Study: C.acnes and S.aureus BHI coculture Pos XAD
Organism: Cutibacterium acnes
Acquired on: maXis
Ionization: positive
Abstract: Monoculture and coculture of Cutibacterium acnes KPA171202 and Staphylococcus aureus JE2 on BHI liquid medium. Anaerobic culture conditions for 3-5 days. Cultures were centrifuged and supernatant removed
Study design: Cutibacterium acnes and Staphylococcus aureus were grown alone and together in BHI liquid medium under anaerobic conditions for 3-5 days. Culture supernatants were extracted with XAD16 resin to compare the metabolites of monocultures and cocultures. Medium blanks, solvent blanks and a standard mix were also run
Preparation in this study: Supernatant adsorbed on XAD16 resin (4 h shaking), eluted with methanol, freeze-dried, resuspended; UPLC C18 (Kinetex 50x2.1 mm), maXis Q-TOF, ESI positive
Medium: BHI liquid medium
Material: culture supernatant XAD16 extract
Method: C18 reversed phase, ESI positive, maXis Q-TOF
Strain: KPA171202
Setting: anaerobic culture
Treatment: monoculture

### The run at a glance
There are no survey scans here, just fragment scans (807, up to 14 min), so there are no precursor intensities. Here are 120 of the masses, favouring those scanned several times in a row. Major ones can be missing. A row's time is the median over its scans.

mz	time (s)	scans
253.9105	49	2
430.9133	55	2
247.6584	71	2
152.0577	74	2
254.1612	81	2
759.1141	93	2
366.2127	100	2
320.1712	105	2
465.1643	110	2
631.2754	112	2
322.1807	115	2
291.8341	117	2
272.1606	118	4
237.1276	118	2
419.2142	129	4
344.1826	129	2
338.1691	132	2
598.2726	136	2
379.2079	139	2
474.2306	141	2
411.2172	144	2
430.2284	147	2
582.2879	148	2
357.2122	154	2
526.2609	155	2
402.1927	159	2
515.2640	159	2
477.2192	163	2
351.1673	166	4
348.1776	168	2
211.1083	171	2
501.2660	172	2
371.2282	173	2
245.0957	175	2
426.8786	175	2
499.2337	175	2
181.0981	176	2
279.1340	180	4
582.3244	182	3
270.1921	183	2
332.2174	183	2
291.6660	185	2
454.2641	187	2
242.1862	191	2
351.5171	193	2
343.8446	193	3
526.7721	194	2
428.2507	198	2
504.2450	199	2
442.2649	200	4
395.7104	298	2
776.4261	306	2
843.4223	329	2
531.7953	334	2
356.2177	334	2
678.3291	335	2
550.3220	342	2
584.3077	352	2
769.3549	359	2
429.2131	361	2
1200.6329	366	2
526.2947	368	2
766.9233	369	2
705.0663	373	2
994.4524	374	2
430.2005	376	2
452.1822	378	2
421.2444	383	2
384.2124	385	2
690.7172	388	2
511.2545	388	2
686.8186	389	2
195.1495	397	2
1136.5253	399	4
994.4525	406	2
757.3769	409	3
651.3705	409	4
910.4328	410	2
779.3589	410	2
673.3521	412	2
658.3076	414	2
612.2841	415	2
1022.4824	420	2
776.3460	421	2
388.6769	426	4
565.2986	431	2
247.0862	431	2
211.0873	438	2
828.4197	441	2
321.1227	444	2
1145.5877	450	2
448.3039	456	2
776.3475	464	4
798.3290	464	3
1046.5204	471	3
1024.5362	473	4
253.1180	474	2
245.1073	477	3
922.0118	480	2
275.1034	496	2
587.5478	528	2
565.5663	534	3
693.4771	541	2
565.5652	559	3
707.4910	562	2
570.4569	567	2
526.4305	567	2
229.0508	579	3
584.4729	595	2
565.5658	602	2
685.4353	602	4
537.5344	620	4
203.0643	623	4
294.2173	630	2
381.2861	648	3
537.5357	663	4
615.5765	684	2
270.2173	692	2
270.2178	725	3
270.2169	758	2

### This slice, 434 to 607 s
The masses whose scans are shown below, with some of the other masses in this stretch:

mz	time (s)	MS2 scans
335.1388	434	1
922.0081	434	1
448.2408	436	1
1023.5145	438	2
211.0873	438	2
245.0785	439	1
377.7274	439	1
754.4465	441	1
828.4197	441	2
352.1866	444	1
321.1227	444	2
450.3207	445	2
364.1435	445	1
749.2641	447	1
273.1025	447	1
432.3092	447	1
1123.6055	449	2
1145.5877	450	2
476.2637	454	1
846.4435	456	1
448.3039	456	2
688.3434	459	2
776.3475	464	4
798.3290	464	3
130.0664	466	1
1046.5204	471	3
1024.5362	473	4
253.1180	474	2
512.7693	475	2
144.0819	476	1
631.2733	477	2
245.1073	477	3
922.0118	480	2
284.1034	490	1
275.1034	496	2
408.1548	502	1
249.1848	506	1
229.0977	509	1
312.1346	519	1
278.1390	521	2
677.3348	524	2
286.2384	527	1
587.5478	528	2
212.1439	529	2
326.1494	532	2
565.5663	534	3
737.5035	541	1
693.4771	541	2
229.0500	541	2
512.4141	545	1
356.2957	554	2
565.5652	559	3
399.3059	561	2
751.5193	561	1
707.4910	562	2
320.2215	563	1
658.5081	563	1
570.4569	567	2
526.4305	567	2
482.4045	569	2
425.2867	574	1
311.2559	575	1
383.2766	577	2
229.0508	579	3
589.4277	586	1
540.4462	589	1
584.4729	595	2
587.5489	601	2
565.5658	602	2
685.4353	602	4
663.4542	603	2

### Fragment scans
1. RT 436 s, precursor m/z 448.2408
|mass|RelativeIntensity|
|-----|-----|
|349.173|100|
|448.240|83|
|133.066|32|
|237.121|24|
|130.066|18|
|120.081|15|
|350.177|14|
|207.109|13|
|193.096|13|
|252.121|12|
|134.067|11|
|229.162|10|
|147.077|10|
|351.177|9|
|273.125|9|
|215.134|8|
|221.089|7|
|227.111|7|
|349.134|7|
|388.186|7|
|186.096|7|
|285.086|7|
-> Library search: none. No confident formula. Small ions: 147.077 C5H11N2O3+, 130.066 C9H8N+, 120.081 C8H10N+. Often a marker: 130.066 (indole methylene), 120.081 (phenylalanine immonium); isomers are possible.

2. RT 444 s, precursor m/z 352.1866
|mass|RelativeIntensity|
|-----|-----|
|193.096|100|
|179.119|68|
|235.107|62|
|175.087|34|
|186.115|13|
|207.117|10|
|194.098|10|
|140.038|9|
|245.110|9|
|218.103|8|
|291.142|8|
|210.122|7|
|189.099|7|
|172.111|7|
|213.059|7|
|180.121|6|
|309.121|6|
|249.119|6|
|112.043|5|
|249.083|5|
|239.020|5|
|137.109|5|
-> Peaks explained: 218.103 C9H16NO5+, 207.117 C16H15+, 179.119 C10H15N2O+, 175.087 C10H11N2O+, 137.109 C8H13N2+. Ion formula probably C17H26N3O5+. Confidence 0.79.

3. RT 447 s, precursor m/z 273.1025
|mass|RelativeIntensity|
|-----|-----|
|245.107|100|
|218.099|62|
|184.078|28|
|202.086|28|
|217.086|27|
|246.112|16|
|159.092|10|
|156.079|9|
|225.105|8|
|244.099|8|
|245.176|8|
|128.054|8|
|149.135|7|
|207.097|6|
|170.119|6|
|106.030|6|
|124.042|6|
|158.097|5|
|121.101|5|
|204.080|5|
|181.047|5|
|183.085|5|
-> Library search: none. Candidate ion formulas, none certain: C18H13N2O+ 0.15. Small ions: 158.097 C11H12N+.

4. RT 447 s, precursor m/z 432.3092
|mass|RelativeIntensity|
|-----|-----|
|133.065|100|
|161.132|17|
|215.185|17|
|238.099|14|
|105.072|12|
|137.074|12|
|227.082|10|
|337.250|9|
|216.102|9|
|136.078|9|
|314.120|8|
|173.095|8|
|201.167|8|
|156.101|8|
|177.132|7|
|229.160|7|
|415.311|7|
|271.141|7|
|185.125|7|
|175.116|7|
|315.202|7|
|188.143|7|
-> Peaks explained: 229.160 C16H21O+, 216.102 C13H14NO2+, 188.143 C13H18N+, 133.065 C9H9O+. Ion formula probably C26H42NO4+. Confidence 0.88.

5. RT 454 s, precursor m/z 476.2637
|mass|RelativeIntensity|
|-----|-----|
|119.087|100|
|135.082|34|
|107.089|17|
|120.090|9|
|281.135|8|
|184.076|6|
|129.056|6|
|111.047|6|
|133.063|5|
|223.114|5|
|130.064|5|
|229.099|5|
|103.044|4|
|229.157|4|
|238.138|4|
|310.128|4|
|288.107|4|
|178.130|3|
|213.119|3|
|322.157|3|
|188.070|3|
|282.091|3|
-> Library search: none. No confident formula. Small ions: 135.082 C9H11O+, 119.087 C9H11+.

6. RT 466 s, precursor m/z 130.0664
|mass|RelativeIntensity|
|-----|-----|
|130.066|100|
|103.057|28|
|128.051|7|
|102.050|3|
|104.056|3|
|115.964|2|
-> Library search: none. No confident formula. Mass differences fit HCN to 103.057. Small ions: 128.051 C9H6N+.

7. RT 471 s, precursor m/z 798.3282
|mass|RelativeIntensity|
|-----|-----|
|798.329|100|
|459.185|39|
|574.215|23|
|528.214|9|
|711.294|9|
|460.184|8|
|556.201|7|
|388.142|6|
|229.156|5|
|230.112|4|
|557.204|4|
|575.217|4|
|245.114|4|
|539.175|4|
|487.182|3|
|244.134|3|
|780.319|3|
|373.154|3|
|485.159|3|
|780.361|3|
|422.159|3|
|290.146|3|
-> Likely formula C35H49N7O13 ([M+Na]+, ion C35H49N7NaO13+). This ion alone may not settle the call. Confidence 0.87.

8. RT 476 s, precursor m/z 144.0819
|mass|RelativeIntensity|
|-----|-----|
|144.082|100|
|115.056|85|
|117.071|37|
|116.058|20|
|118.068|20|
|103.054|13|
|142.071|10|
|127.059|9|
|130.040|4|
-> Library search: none. No confident formula. Mass differences fit HCN to 117.071. Small ions: 117.071 C9H9+, 115.056 C9H7+.

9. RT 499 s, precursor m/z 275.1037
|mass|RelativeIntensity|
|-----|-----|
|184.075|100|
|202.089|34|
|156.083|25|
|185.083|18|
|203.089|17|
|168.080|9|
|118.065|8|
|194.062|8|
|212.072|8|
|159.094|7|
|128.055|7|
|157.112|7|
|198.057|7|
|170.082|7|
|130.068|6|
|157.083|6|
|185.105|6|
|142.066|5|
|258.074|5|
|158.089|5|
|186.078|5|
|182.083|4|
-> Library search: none. Candidate ion formulas, none certain: C14H15N2O4+ 0.37. Small ions: 156.083 C11H10N+, 142.066 C10H8N+, 118.065 C8H8N+.

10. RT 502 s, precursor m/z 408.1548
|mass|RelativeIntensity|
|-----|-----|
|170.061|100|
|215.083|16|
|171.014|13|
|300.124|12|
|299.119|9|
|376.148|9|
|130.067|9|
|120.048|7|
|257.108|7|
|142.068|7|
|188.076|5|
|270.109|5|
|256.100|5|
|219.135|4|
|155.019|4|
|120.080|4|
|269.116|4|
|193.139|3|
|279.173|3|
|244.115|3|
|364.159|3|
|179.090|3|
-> Likely formula C22H21N3O5 ([M+H]+, ion C22H22N3O5+). This scan alone may not settle the call. Confidence 0.75.

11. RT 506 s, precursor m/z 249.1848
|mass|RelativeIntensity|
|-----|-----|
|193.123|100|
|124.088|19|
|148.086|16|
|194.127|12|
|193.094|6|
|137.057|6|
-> Ion formula probably C16H25O2+. Confidence 0.52.
Candidates for C16H24O2 [M+H]+, with the chance of each: 3',5'-Bis(tert-butyl)-4'-hydroxyacetophenone, CC(=O)c1cc(C(C)(C)C)c(O)c(C(C)(C)C)c1 (32%); other (68%)

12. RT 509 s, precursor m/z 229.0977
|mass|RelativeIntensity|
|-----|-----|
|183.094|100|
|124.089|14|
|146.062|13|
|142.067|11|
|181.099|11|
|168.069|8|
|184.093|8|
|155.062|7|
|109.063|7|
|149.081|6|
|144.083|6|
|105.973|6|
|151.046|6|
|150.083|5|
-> Ion formula probably C13H13N2O2+. This scan alone may not settle the call. Confidence 0.56.
Candidates for C13H12N2O2 [M+H]+, with the chance of each: CC1=NC(C(=O)O)Cc2c1[nH]c1ccccc21 (38%); other (62%)

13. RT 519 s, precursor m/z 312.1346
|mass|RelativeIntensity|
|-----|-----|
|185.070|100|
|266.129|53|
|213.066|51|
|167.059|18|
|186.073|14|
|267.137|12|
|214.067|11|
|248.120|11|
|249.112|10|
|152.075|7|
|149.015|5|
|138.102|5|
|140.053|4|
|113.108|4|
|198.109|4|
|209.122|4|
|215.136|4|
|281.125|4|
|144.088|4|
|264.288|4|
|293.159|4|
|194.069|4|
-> Assigned ions: 266.129 C16H16N3O+, 248.120 C16H14N3+, 213.066 C12H9N2O2+. Composition C17H18N3O3+; not identified further. Confidence 1.00.

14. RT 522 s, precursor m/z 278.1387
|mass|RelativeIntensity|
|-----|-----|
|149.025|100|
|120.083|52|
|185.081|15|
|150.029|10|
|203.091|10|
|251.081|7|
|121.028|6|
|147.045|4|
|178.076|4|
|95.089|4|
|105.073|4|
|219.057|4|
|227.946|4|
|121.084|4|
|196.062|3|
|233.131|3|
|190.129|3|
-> Ion formula probably C15H20NO4+. This scan alone may not settle the call. Confidence 0.85.

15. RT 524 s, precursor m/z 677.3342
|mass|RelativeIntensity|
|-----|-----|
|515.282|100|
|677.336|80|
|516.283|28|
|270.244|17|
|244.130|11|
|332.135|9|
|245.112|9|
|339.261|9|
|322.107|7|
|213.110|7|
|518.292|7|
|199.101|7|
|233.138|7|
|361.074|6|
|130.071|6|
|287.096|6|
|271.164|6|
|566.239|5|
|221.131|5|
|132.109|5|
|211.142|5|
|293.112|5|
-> Likely formula C30H54O15 ([M+Na]+, ion C30H54NaO15+). This scan alone may not settle the call. Confidence 0.81.

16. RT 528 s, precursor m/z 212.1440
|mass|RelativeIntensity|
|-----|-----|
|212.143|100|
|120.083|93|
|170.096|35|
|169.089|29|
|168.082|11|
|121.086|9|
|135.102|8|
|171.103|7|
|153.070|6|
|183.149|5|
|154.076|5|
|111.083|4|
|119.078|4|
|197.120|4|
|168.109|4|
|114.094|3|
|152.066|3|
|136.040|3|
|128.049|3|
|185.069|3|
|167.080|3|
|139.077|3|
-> Tentatively N-phenyl-4-propan-2-ylaniline, CC(C)c1ccc(Nc2ccccc2)cc1 (C15H17N, [M+H]+). This scan alone may not settle the call. Confidence 0.50.
Candidates for C15H17N [M+H]+, with the chance of each: N-phenyl-4-propan-2-ylaniline, CC(C)c1ccc(Nc2ccccc2)cc1 (50%); other (50%)

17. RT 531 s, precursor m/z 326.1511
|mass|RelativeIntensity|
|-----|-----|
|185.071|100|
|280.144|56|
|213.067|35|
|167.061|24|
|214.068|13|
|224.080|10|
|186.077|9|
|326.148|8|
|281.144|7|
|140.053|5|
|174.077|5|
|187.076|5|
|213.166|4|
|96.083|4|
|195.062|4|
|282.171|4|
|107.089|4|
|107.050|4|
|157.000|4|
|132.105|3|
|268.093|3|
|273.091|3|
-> Assigned ions: 280.144 C17H18N3O+, 185.071 C11H9N2O+. [M+H]+ of C18H19N3O3; a weak lead is CC(C)CC(NC(=O)c1cc2c(cn1)[nH]c1ccccc12)C(=O)O or something close to it. Confidence 0.50.

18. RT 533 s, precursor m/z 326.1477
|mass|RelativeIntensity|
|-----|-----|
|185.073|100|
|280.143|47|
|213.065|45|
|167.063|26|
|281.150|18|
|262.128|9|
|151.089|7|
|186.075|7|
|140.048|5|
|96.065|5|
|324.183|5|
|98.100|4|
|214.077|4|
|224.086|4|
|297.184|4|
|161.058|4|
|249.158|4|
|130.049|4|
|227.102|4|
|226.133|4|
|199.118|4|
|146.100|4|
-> Ion formula probably C18H20N3O3+. This scan alone may not settle the call.

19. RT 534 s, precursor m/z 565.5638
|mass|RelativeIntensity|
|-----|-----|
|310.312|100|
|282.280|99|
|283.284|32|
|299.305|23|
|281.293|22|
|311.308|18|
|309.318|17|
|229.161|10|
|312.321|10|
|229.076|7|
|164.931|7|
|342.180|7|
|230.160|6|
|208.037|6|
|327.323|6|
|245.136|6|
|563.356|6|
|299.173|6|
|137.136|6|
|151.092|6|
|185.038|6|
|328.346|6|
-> [M+H]+ of C36H72N2O2; a weak lead is N-[2-(hexadecanoylamino)ethyl]octadecanamide, CCCCCCCCCCCCCCCCCC(=O)NCCNC(=O)CCCCCCCCCCCCCCC or something close to it. This scan alone may not settle the call. Confidence 0.69.

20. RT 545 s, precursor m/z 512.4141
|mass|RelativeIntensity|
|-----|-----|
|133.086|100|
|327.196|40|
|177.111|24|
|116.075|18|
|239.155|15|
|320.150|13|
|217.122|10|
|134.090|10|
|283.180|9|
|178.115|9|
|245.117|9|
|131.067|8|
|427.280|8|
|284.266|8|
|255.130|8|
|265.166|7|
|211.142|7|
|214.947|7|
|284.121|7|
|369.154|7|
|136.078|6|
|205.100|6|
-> Likely formula C26H54O8 ([M+NH4]+, ion C26H58NO8+).

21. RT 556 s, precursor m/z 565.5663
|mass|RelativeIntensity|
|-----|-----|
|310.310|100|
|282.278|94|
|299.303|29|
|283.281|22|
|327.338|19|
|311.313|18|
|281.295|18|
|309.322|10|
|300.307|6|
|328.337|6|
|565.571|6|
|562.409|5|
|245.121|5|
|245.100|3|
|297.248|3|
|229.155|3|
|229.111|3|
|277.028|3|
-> Composition C36H73N2O2+; not identified further. This scan alone may not settle the call.

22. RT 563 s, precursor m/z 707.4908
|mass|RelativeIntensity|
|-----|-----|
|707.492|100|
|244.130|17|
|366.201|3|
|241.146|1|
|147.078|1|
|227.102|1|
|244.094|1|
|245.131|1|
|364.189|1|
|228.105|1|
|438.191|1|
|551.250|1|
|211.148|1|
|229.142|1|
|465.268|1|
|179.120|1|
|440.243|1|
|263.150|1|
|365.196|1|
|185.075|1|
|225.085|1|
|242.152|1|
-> Ion formula probably C35H72NaO12+. This ion alone may not settle the call. Confidence 0.68.

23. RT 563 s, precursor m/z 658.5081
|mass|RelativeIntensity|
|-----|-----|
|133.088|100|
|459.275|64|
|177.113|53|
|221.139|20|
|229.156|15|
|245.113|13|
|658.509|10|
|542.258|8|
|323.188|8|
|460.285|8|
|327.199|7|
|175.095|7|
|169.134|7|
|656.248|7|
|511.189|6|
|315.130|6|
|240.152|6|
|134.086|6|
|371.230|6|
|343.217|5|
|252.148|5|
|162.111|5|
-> Ion formula probably C33H72NO11+. This scan alone may not settle the call.

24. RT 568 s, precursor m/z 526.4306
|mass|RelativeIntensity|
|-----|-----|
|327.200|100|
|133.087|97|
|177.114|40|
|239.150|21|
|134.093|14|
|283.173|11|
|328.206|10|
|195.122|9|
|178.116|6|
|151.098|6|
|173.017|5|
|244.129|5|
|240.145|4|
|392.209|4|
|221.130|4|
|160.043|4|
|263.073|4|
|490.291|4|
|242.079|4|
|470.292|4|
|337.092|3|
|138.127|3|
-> Ion formula probably C27H60NO8+. This spectrum alone may not be enough to confirm it. Confidence 0.75.
Candidates for C27H56O8 [M+NH4]+, with the chance of each: CCCCCCCCCCCCCOCCOCCOCCOCCOCCOCCOCCO (8%); CCCCCCCCCCCC(C)OCCOCCOCCOCCOCCOCCOCCO (in silico) (7%); CC(C)CCCCCCCCCCOCCOCCOCCOCCOCCOCCOCCO (3%); CCCCC(CCCC)(CCCC)OCCOCCOCCOCCOCCOCCOCCO (3%); other (79%)

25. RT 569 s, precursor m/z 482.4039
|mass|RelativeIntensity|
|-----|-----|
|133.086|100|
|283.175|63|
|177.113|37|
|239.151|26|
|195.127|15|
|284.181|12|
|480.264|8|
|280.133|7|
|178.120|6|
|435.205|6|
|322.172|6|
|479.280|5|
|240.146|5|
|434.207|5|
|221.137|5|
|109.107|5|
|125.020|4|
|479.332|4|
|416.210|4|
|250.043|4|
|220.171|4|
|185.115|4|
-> Peaks explained: 283.175 C12H27O7+, 240.146 C9H22NO6+, 239.151 C10H23O6+. Likely formula C25H52O7 ([M+NH4]+, ion C25H56NO7+). Confidence 0.87.
Candidates for C25H52O7 [M+NH4]+, with the chance of each: CCCCCCCCCCCCCOCCOCCOCCOCCOCCOCCO (24%); CCCCCCCCCCCC(C)OCCOCCOCCOCCOCCOCCO (in silico) (8%); other (68%)

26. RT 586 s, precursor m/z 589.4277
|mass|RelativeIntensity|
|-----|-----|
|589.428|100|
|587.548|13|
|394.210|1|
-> Ion formula probably C30H62NaO9+. This ion alone may not settle the call.

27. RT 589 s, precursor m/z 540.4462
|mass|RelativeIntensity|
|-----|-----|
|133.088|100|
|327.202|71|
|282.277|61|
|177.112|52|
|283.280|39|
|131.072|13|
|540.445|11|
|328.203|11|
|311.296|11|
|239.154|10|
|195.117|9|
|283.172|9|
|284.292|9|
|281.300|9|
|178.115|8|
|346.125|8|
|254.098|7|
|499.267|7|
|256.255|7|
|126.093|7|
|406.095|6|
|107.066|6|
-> Ion formula probably C28H62NO8+. This scan alone may not settle the call.

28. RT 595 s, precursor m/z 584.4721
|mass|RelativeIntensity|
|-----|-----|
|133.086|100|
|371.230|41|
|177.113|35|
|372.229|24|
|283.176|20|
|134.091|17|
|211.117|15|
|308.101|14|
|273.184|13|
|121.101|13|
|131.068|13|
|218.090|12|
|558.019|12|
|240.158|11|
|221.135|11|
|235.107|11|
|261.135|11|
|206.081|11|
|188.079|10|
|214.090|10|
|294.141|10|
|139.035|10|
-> Assigned product ions: 371.230 C16H35O9+, 133.086 C6H13O3+. [M+NH4]+ of C30H62O9; a weak lead is CCCCCCCCCCCCCCOCCOCCOCCOCCOCCOCCOCCOCCO or something close to it. Confidence 0.66.

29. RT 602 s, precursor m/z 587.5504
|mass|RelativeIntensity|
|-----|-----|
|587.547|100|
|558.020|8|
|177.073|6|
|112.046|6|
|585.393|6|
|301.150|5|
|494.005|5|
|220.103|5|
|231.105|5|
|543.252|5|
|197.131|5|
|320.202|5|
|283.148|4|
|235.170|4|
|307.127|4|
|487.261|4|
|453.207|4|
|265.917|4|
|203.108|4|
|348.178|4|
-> Composition C36H72N2NaO2+; not identified further. This ion alone may not settle the call.

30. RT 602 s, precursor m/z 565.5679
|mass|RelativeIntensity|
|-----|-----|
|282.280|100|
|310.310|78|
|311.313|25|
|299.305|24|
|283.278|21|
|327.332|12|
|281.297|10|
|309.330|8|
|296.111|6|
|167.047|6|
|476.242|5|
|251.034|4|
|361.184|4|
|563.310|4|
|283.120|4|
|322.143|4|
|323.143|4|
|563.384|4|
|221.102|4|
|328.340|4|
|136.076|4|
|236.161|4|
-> [M+H]+ of C36H72N2O2; a weak lead is N-[2-(hexadecanoylamino)ethyl]octadecanamide, CCCCCCCCCCCCCCCCCC(=O)NCCNC(=O)CCCCCCCCCCCCCCC or something close to it. This scan alone may not settle the call. Confidence 0.68.

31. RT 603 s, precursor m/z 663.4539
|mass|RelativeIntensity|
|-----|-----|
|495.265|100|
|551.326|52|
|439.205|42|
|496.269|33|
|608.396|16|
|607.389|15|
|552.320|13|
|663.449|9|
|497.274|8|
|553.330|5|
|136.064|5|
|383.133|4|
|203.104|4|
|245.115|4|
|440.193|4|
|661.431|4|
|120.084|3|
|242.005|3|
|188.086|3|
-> Ion formula probably C42H64O4P+. This ion alone may not settle the call.

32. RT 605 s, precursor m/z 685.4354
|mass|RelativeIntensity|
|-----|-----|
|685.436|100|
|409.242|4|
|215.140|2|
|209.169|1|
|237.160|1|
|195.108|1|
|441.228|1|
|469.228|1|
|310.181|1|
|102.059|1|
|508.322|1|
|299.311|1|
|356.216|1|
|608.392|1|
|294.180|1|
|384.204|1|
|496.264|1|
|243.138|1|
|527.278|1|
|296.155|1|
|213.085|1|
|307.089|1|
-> Ion formula probably C42H63NaO4P+. This ion alone may not settle the call.

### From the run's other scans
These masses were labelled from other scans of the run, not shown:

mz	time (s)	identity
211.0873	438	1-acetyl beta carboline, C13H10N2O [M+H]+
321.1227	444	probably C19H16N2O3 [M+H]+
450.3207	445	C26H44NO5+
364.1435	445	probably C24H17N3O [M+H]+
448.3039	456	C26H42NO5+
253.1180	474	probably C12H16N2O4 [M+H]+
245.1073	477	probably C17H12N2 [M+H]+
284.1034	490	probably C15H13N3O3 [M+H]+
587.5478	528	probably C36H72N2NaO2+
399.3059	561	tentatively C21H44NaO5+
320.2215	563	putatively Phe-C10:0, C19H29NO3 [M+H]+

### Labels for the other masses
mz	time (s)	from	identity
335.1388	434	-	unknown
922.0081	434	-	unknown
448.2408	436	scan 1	unknown
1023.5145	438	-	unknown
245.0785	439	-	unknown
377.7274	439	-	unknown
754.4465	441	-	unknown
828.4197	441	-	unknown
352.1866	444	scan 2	tentatively C17H26N3O5+
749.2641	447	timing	probably [2M+Na]+ of the molecule that gives 364.1435 (C24H17N3O)
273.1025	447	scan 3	unknown
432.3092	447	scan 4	tentatively C26H42NO4+
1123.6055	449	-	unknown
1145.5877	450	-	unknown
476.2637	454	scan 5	unknown
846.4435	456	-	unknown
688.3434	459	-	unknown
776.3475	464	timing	probably [M+H]+ of the molecule that gives 798.3290 (C35H49N7O13)
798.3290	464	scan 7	probably C35H49N7O13 [M+Na]+
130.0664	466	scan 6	unknown
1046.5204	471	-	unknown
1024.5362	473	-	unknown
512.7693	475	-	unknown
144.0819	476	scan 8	unknown
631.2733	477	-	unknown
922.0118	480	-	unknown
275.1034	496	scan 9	unknown
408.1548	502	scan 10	probably C22H21N3O5 [M+H]+
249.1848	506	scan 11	tentatively C16H25O2+
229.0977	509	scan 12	tentatively C13H13N2O2+
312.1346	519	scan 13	C17H18N3O3+
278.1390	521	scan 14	tentatively C15H20NO4+
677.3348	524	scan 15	probably C30H54O15 [M+Na]+
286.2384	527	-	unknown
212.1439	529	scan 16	tentatively N-phenyl-4-propan-2-ylaniline, C15H17N [M+H]+, usually a lab contaminant
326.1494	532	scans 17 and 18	tentatively CC(C)CC(NC(=O)c1cc2c(cn1)[nH]c1ccccc12)C(=O)O or an isomer, C18H19N3O3 [M+H]+
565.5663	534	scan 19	tentatively N-[2-(hexadecanoylamino)ethyl]octadecanamide or an isomer, C36H72N2O2 [M+H]+, usually a lab contaminant
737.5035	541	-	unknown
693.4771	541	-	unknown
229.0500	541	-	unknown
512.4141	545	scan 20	probably C26H54O8 [M+NH4]+
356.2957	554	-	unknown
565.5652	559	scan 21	probably C36H73N2O2+
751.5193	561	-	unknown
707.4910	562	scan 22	tentatively C35H72NaO12+
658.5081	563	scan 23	tentatively C33H72NO11+
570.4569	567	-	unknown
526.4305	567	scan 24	tentatively C27H60NO8+
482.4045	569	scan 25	probably C25H52O7 [M+NH4]+
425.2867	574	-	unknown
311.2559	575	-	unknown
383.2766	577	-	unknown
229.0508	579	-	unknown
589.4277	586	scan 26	tentatively C30H62NaO9+
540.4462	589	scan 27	tentatively C28H62NO8+
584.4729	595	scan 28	tentatively CCCCCCCCCCCCCCOCCOCCOCCOCCOCCOCCOCCOCCO or an isomer, C30H62O9 [M+NH4]+, usually a lab contaminant
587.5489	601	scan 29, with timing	probably [M+Na]+ of the molecule that gives 565.5658 (tentatively N-[2-(hexadecanoylamino)ethyl]octadecanamide or an isomer), usually a lab contaminant
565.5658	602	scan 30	tentatively N-[2-(hexadecanoylamino)ethyl]octadecanamide or an isomer, C36H72N2O2 [M+H]+, usually a lab contaminant
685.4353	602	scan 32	tentatively C42H63NaO4P+
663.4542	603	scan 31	tentatively C42H64O4P+

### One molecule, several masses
- At 445 s, 2 masses probably come from one molecule, C24H17N3O: 364.1435 [M+H]+ and 749.2641 [2M+Na]+.
- At 464 s, 2 masses probably come from one molecule, C35H49N7O13: 798.3290 [M+Na]+ and 776.3475 [M+H]+.
- At 602 s, 2 masses probably come from one molecule, tentatively N-[2-(hexadecanoylamino)ethyl]octadecanamide or an isomer (C36H72N2O2), usually a lab contaminant: 565.5658 [M+H]+ and 587.5489 [M+Na]+.